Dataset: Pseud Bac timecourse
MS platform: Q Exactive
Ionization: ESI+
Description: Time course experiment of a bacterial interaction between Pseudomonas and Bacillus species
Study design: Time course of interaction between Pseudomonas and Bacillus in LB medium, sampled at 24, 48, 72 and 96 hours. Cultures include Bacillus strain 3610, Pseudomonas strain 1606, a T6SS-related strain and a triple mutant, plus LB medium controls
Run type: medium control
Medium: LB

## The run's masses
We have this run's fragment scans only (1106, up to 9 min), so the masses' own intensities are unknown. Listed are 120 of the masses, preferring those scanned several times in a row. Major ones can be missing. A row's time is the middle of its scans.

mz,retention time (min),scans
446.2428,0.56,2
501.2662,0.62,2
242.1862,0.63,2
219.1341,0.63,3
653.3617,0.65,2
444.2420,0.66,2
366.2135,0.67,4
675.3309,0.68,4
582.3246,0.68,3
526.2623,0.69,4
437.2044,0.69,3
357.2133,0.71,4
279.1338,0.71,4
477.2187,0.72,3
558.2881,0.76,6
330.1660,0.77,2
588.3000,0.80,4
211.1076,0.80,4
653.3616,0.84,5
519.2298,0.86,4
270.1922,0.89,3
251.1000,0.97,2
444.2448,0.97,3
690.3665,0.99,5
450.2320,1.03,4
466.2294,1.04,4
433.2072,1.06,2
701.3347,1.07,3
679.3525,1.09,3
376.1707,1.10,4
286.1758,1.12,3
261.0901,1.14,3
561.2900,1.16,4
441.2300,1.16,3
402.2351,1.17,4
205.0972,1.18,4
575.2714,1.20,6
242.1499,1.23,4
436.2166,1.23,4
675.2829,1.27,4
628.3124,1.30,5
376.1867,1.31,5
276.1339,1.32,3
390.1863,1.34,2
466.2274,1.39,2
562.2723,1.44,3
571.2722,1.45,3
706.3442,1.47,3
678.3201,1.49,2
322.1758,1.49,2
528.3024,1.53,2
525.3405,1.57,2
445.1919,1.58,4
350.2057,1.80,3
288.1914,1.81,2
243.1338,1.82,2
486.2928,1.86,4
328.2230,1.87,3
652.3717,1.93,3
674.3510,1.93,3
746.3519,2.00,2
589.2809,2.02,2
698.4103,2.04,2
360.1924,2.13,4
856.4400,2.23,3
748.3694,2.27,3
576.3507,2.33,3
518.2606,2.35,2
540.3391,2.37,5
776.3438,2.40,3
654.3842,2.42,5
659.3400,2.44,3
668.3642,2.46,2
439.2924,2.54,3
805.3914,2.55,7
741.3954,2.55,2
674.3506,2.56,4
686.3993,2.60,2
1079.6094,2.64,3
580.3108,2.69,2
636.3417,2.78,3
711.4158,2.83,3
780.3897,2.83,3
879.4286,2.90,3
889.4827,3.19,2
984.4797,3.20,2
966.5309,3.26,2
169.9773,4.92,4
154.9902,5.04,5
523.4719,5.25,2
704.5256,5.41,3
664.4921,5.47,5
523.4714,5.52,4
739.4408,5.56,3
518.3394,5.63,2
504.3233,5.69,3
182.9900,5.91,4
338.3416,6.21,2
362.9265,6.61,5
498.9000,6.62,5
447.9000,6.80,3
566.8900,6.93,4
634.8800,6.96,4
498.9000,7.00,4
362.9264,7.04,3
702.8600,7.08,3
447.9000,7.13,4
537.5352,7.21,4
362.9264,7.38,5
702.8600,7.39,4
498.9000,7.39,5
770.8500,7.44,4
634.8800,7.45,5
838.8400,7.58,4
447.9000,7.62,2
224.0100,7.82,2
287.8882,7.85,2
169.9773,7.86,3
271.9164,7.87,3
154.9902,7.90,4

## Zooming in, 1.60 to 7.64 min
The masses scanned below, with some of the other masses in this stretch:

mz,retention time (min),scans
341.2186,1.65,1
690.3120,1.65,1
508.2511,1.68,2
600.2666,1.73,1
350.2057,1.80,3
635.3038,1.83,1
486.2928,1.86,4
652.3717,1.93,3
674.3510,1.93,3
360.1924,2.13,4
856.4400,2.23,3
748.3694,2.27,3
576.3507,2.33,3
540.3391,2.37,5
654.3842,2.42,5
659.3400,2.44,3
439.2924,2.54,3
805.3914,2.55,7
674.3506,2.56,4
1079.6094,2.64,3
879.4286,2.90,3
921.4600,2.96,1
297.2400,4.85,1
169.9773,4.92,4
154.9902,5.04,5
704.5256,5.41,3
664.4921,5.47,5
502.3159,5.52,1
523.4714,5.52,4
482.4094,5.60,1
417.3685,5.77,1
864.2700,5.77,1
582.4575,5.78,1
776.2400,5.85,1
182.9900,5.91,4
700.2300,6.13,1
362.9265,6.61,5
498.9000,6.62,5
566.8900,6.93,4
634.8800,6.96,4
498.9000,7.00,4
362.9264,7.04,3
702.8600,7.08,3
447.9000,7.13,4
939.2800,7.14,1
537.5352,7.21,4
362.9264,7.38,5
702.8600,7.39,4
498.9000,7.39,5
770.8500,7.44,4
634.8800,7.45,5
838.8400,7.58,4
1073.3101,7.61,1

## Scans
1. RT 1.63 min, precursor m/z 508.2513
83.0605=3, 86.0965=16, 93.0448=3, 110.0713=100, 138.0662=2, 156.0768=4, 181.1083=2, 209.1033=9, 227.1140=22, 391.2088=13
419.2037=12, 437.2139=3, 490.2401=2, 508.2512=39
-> Likely formula C22H33N7O7 ([M+H]+, ion C22H34N7O7+). (p = 0.96). Likely class: Polypeptides.
Annotated peaks: 86.0965 = C5H12N+; 110.0713 = C5H8N3+; 209.1033 = C9H13N4O2+; 227.1140 = C9H15N4O3+; 391.2088 = C18H27N6O4+ (C4H7NO3 lost); 419.2037 = C19H27N6O5+ (C3H7NO2 lost); 508.2512 = C22H34N7O7+ precursor
Candidates for C22H33N7O7 [M+H]+, with the chance of each: CCC(C)C(NC(=O)CNC(=O)C1CCC(=O)N1)C(=O)NC(Cc1cnc[nH]1)C(=O)NC(C)C(=O)O (in silico): 0.21; something else: 0.79

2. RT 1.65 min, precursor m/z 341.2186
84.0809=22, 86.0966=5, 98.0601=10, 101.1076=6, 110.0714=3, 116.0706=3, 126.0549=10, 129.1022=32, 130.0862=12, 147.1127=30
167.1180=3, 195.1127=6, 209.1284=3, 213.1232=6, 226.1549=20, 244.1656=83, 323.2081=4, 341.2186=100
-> Composition C16H29N4O4+; not identified further. (p = 1.00). Likely class: Polypeptides.
Annotated peaks: 84.0809 = C5H10N+; 86.0966 = C5H12N+; 98.0601 = C5H8NO+; 101.1076 = C5H13N2+; 110.0714 = C5H8N3+; 126.0549 = C6H8NO2+; 129.1022 = C6H13N2O+; 130.0862 = C6H12NO2+; 147.1127 = C6H15N2O2+ (C10H14N2O2 lost); 195.1127 = C10H15N2O2+ (C6H14N2O2 lost); 213.1232 = C10H17N2O3+ (C6H12N2O lost); 226.1549 = C11H20N3O2+ (C5H9NO2 lost); 244.1656 = C11H22N3O3+ (C5H7NO lost); 323.2081 = C16H27N4O3+ (H2O lost); 341.2186 = C16H29N4O4+ precursor

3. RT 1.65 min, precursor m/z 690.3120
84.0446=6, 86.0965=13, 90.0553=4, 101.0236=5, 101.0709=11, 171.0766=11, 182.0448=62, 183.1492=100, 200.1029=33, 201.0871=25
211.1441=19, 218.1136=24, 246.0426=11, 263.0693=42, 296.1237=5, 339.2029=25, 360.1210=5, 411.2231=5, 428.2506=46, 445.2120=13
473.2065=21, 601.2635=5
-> Likely formula C28H47N7O11S ([M+H]+, ion C28H48N7O11S+). (p = 0.95). Likely class: Polypeptides.
Annotated peaks: 84.0446 = C4H6NO+; 86.0965 = C5H12N+; 90.0553 = C3H8NO2+; 101.0236 = C4H5O3+; 101.0709 = C4H9N2O+; 171.0766 = C7H11N2O3+; 183.1492 = C10H19N2O+; 200.1029 = C8H14N3O3+; 201.0871 = C8H13N2O4+; 211.1441 = C11H19N2O2+; 218.1136 = C8H16N3O4+; 296.1237 = C13H18N3O5+; 339.2029 = C16H27N4O4+; 601.2635 = C25H41N6O9S+ (C3H7NO2 lost)

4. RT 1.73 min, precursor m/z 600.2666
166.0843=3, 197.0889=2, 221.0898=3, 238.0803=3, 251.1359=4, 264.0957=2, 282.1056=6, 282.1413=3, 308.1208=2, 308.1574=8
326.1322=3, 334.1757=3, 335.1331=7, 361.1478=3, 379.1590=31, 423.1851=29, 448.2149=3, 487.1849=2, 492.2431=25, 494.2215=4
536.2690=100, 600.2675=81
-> Likely formula C24H43N5O9S ([M+Na]+, ion C24H43N5NaO9S+). (p = 0.90). Likely class: Polypeptides. Another ion of the same compound would help confirm this.
Annotated peaks: 492.2431 = C21H35N5NaO7+ (C3H8O2S lost); 536.2690 = C23H39N5NaO8+ (CH4OS lost); 600.2675 = C24H43N5NaO9S+ precursor

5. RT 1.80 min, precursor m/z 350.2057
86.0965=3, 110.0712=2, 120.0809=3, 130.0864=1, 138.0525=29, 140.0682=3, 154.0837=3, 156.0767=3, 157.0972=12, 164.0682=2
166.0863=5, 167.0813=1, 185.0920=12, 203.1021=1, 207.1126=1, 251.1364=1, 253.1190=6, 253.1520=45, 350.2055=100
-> Likely formula C16H29N3O4 ([M+Na]+, ion C16H29N3NaO4+). (p = 0.94). Likely class: Carboxylic acids and derivatives.
Annotated peaks: 86.0965 = C5H12N+; 120.0809 = C8H10N+; 138.0525 = C5H9NNaO2+; 140.0682 = C5H11NNaO2+; 154.0837 = C6H13NNaO2+ (C10H16N2O2 lost); 156.0767 = C6H10N3O2+ (C10H19NaO2 lost); 157.0972 = C7H13N2O2+ (C9H16NNaO2 lost); 164.0682 = C7H11NNaO2+ (C9H18N2O2 lost); 166.0863 = C9H12NO2+ (C7H17N2NaO2 lost); 185.0920 = C8H13N2O3+ (C8H16NNaO lost); 253.1520 = C11H22N2NaO3+ (C5H7NO lost); 350.2055 = C16H29N3NaO4+ precursor
Candidates for C16H29N3O4 [M+Na]+, with the chance of each: Val-Leu-Pro, CC(C)CC(NC(=O)C(N)C(C)C)C(=O)N1CCCC1C(=O)O: 0.22; Val-Ile-Pro, CCC(C)C(NC(=O)C(N)C(C)C)C(=O)N1CCCC1C(=O)O: 0.14; something else: 0.64

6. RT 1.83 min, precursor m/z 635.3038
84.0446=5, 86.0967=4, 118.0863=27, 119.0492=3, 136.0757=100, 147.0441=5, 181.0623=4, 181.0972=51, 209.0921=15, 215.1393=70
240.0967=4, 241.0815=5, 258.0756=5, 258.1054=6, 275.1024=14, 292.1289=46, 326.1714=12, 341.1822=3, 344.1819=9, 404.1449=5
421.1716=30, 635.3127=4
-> Likely formula C29H42N6O10 ([M+H]+, ion C29H43N6O10+). (p = 1.00). Likely class: Carboxylic acids and derivatives.
Annotated peaks: 84.0446 = C4H6NO+; 86.0967 = C5H12N+; 118.0863 = C5H12NO2+; 136.0757 = C8H10NO+; 147.0441 = C9H7O2+; 181.0972 = C9H13N2O2+; 209.0921 = C10H13N2O3+; 215.1393 = C10H19N2O3+; 241.0815 = C10H13N2O5+; 258.0756 = C14H12NO4+; 275.1024 = C14H15N2O4+; 292.1289 = C14H18N3O4+; 326.1714 = C15H24N3O5+; 344.1819 = C15H26N3O6+; 404.1449 = C19H22N3O7+; 421.1716 = C19H25N4O7+
Candidates for C29H42N6O10 [M+H]+, with the chance of each: CC(C)C(NC(=O)C1CCCN1C(=O)C(CCC(=O)O)NC(=O)C(CCC(N)=O)NC(=O)C(N)Cc1ccc(O)cc1)C(=O)O (in silico): 0.23; something else: 0.77

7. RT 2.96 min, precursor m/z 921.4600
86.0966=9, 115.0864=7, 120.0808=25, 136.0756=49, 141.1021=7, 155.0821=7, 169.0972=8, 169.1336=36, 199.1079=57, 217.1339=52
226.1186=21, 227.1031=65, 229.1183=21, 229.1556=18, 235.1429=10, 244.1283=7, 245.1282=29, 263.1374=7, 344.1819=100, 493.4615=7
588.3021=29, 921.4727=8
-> By mass alone: 169.1336 C9H17N2O+, 169.0972 C8H13N2O2+, 141.1021 C7H13N2O+, 136.0756 C8H10NO+, 120.0808 C8H10N+, 115.0864 C5H11N2O+, 86.0966 C5H12N+. Commonly read as 136.0756 (tyrosine immonium), 120.0808 (phenylalanine immonium), though other structures fit.

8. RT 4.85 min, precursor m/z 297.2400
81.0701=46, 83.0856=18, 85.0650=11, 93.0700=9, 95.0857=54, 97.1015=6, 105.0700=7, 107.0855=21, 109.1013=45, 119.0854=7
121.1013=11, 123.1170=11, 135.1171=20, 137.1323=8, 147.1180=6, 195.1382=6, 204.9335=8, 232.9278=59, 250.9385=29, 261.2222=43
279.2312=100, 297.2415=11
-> By mass alone: 97.1015 C7H13+, 95.0857 C7H11+, 93.0700 C7H9+, 85.0650 C5H9O+, 83.0856 C6H11+, 81.0701 C6H9+.

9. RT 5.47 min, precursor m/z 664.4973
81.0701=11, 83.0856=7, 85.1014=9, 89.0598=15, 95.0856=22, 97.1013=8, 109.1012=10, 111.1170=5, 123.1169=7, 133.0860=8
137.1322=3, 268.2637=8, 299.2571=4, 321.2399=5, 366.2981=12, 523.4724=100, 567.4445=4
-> By mass alone: 133.0860 C6H13O3+, 123.1169 C9H15+, 111.1170 C8H15+, 109.1012 C8H13+, 97.1013 C7H13+, 95.0856 C7H11+, 89.0598 C4H9O2+, 85.1014 C6H13+, 83.0856 C6H11+, 81.0701 C6H9+.

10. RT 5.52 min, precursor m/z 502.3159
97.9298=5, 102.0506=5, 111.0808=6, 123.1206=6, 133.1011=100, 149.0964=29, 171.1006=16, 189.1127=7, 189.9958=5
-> Likely CCCc1ccc(C2OC(C(O)CO)C3OC(c4ccc(CCC)cc4)OC(CCC)C3O2)cc1 (C29H40O6, [M+NH4]+). (p = 0.80). Likely class: Benzene and substituted derivatives.
Annotated peaks: 111.0808 = C7H11O+; 133.1011 = C10H13+; 149.0964 = C10H13O+; 171.1006 = C9H15O3+; 189.1127 = C9H17O4+
Candidates for C29H40O6 [M+NH4]+, with the chance of each: CCCc1ccc(C2OC(C(O)CO)C3OC(c4ccc(CCC)cc4)OC(CCC)C3O2)cc1: 0.80; something else: 0.20

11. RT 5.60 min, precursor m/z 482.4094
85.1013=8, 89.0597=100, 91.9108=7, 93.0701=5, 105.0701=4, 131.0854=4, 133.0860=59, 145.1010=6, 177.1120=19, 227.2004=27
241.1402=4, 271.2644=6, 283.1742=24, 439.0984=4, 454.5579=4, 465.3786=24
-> By mass alone: 145.1010 C11H13+, 133.0860 C6H13O3+, 89.0597 C4H9O2+, 85.1013 C6H13+. Commonly read as 133.0860 (polyethylene glycol unit), 89.0597 (polyethylene glycol unit), though other structures fit.

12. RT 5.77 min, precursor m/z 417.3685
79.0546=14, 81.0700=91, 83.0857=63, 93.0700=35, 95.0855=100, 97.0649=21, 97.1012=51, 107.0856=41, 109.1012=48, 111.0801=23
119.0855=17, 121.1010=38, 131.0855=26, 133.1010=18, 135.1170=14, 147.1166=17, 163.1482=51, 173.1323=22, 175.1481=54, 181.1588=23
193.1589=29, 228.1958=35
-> Candidate ion formulas, none certain: C23H49N2O4+, score 0.70. Under C23H49N2O4+: assigned ions: 228.1958 C13H26NO2+, 193.1589 C13H21O+, 181.1588 C12H21O+, 175.1481 C13H19+, 173.1323 C13H17+, 163.1482 C12H19+, 147.1166 C11H15+, 135.1170 C10H15+, 133.1010 C10H13+, 131.0855 C10H11+, 121.1010 C9H13+, 119.0855 C9H11+, 111.0801 C7H11O+, 109.1012 C8H13+, 107.0856 C8H11+, 97.1012 C7H13+, 97.0649 C6H9O+, 95.0855 C7H11+, 93.0700 C7H9+, 83.0857 C6H11+, 81.0700 C6H9+, 79.0546 C6H7+.

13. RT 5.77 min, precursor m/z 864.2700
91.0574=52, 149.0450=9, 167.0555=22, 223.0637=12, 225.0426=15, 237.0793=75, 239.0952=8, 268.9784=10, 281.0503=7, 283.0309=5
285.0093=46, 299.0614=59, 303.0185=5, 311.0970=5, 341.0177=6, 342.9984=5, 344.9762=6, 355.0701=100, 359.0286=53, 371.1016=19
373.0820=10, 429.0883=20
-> Likely siloxane background ion. (p = 0.95)

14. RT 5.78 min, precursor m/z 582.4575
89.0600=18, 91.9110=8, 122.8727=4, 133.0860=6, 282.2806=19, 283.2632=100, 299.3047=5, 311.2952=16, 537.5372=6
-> [M+NH4]+ of C30H60O9; a weak lead is CCCCCCCCCCCCCCCC(=O)OCCOCCOCCOCCOCCOCCOCCO or something close to it. (p = 0.69).
Annotated peaks: 89.0600 = C4H9O2+; 133.0860 = C6H13O3+; 283.2632 = C18H35O2+; 311.2952 = C20H39O2+

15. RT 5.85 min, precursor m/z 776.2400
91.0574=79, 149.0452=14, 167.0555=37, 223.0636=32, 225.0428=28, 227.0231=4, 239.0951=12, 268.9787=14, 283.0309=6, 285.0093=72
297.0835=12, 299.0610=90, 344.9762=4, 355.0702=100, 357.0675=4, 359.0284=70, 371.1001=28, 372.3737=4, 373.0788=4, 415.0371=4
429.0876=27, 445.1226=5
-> Likely siloxane background ion. (p = 0.95)

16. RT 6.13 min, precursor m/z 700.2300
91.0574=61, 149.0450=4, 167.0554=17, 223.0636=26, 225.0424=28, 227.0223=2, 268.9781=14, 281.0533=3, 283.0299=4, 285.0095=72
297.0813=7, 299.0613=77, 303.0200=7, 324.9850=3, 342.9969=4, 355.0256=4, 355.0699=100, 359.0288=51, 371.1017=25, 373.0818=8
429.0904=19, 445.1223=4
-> Likely siloxane background ion. (p = 0.95)

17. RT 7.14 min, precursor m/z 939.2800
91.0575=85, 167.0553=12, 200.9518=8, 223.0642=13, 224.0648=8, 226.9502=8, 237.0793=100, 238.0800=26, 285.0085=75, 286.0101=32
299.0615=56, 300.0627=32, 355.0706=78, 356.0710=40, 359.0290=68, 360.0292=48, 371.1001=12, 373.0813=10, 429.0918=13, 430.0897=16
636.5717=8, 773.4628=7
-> Likely siloxane background ion. (p = 0.95)

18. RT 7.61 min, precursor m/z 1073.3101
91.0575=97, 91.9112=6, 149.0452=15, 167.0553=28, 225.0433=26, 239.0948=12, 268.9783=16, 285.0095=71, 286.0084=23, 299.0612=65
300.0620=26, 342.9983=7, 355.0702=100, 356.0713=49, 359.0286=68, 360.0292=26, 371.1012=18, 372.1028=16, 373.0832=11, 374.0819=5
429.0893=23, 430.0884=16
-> Likely siloxane background ion. (p = 0.95)

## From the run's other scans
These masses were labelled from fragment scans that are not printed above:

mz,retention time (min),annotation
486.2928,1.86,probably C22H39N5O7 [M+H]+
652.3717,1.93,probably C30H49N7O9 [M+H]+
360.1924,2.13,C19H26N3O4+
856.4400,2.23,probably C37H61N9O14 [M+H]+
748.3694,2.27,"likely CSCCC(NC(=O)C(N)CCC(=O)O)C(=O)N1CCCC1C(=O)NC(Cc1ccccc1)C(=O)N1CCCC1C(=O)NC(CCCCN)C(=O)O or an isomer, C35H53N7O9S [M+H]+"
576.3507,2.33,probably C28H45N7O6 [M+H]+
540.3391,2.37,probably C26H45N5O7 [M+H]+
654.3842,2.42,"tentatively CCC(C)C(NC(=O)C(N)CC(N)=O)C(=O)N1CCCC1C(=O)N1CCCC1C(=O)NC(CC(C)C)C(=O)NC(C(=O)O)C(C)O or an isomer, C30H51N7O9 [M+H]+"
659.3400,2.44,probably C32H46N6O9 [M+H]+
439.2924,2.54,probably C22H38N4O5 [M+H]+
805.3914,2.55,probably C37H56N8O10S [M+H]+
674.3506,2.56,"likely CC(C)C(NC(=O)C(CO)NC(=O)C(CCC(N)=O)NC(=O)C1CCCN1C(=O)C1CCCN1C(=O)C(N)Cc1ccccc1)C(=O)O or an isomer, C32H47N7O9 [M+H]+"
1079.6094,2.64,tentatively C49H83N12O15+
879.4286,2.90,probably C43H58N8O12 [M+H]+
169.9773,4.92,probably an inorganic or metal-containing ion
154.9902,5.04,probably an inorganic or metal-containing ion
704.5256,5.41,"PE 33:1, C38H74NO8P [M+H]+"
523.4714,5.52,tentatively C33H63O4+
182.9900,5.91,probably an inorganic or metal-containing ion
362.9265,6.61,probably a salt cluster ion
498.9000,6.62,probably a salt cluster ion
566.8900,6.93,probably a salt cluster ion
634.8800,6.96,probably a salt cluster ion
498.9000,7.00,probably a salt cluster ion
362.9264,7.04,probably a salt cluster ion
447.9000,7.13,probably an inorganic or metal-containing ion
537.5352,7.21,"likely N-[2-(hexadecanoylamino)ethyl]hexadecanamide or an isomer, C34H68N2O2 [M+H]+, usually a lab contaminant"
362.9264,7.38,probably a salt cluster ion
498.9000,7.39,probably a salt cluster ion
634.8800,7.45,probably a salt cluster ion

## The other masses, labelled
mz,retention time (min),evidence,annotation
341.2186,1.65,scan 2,C16H29N4O4+
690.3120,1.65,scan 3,probably C28H47N7O11S [M+H]+
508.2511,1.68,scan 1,probably C22H33N7O7 [M+H]+
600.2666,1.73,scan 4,probably C24H43N5O9S [M+Na]+
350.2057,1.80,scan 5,probably C16H29N3O4 [M+Na]+
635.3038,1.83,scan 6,probably C29H42N6O10 [M+H]+
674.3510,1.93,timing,probably [M+Na]+ of the molecule that gives 652.3717 (C30H49N7O9)
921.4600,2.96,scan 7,no label
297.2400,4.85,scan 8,no label
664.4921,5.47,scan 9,no label
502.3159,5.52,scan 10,"likely CCCc1ccc(C2OC(C(O)CO)C3OC(c4ccc(CCC)cc4)OC(CCC)C3O2)cc1, C29H40O6 [M+NH4]+"
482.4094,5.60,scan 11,no label
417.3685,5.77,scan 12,no label
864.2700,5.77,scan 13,probably a siloxane background ion
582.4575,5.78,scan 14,"tentatively CCCCCCCCCCCCCCCC(=O)OCCOCCOCCOCCOCCOCCOCCO or an isomer, C30H60O9 [M+NH4]+, usually a lab contaminant"
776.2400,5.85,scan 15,probably a siloxane background ion
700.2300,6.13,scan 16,probably a siloxane background ion
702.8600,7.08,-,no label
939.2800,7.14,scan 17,probably a siloxane background ion
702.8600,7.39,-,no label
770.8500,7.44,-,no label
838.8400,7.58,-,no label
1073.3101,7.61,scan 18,probably a siloxane background ion

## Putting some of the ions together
- At 1.93 min, 2 masses probably come from one molecule, C30H49N7O9: 652.3717 [M+H]+ and 674.3510 [M+Na]+.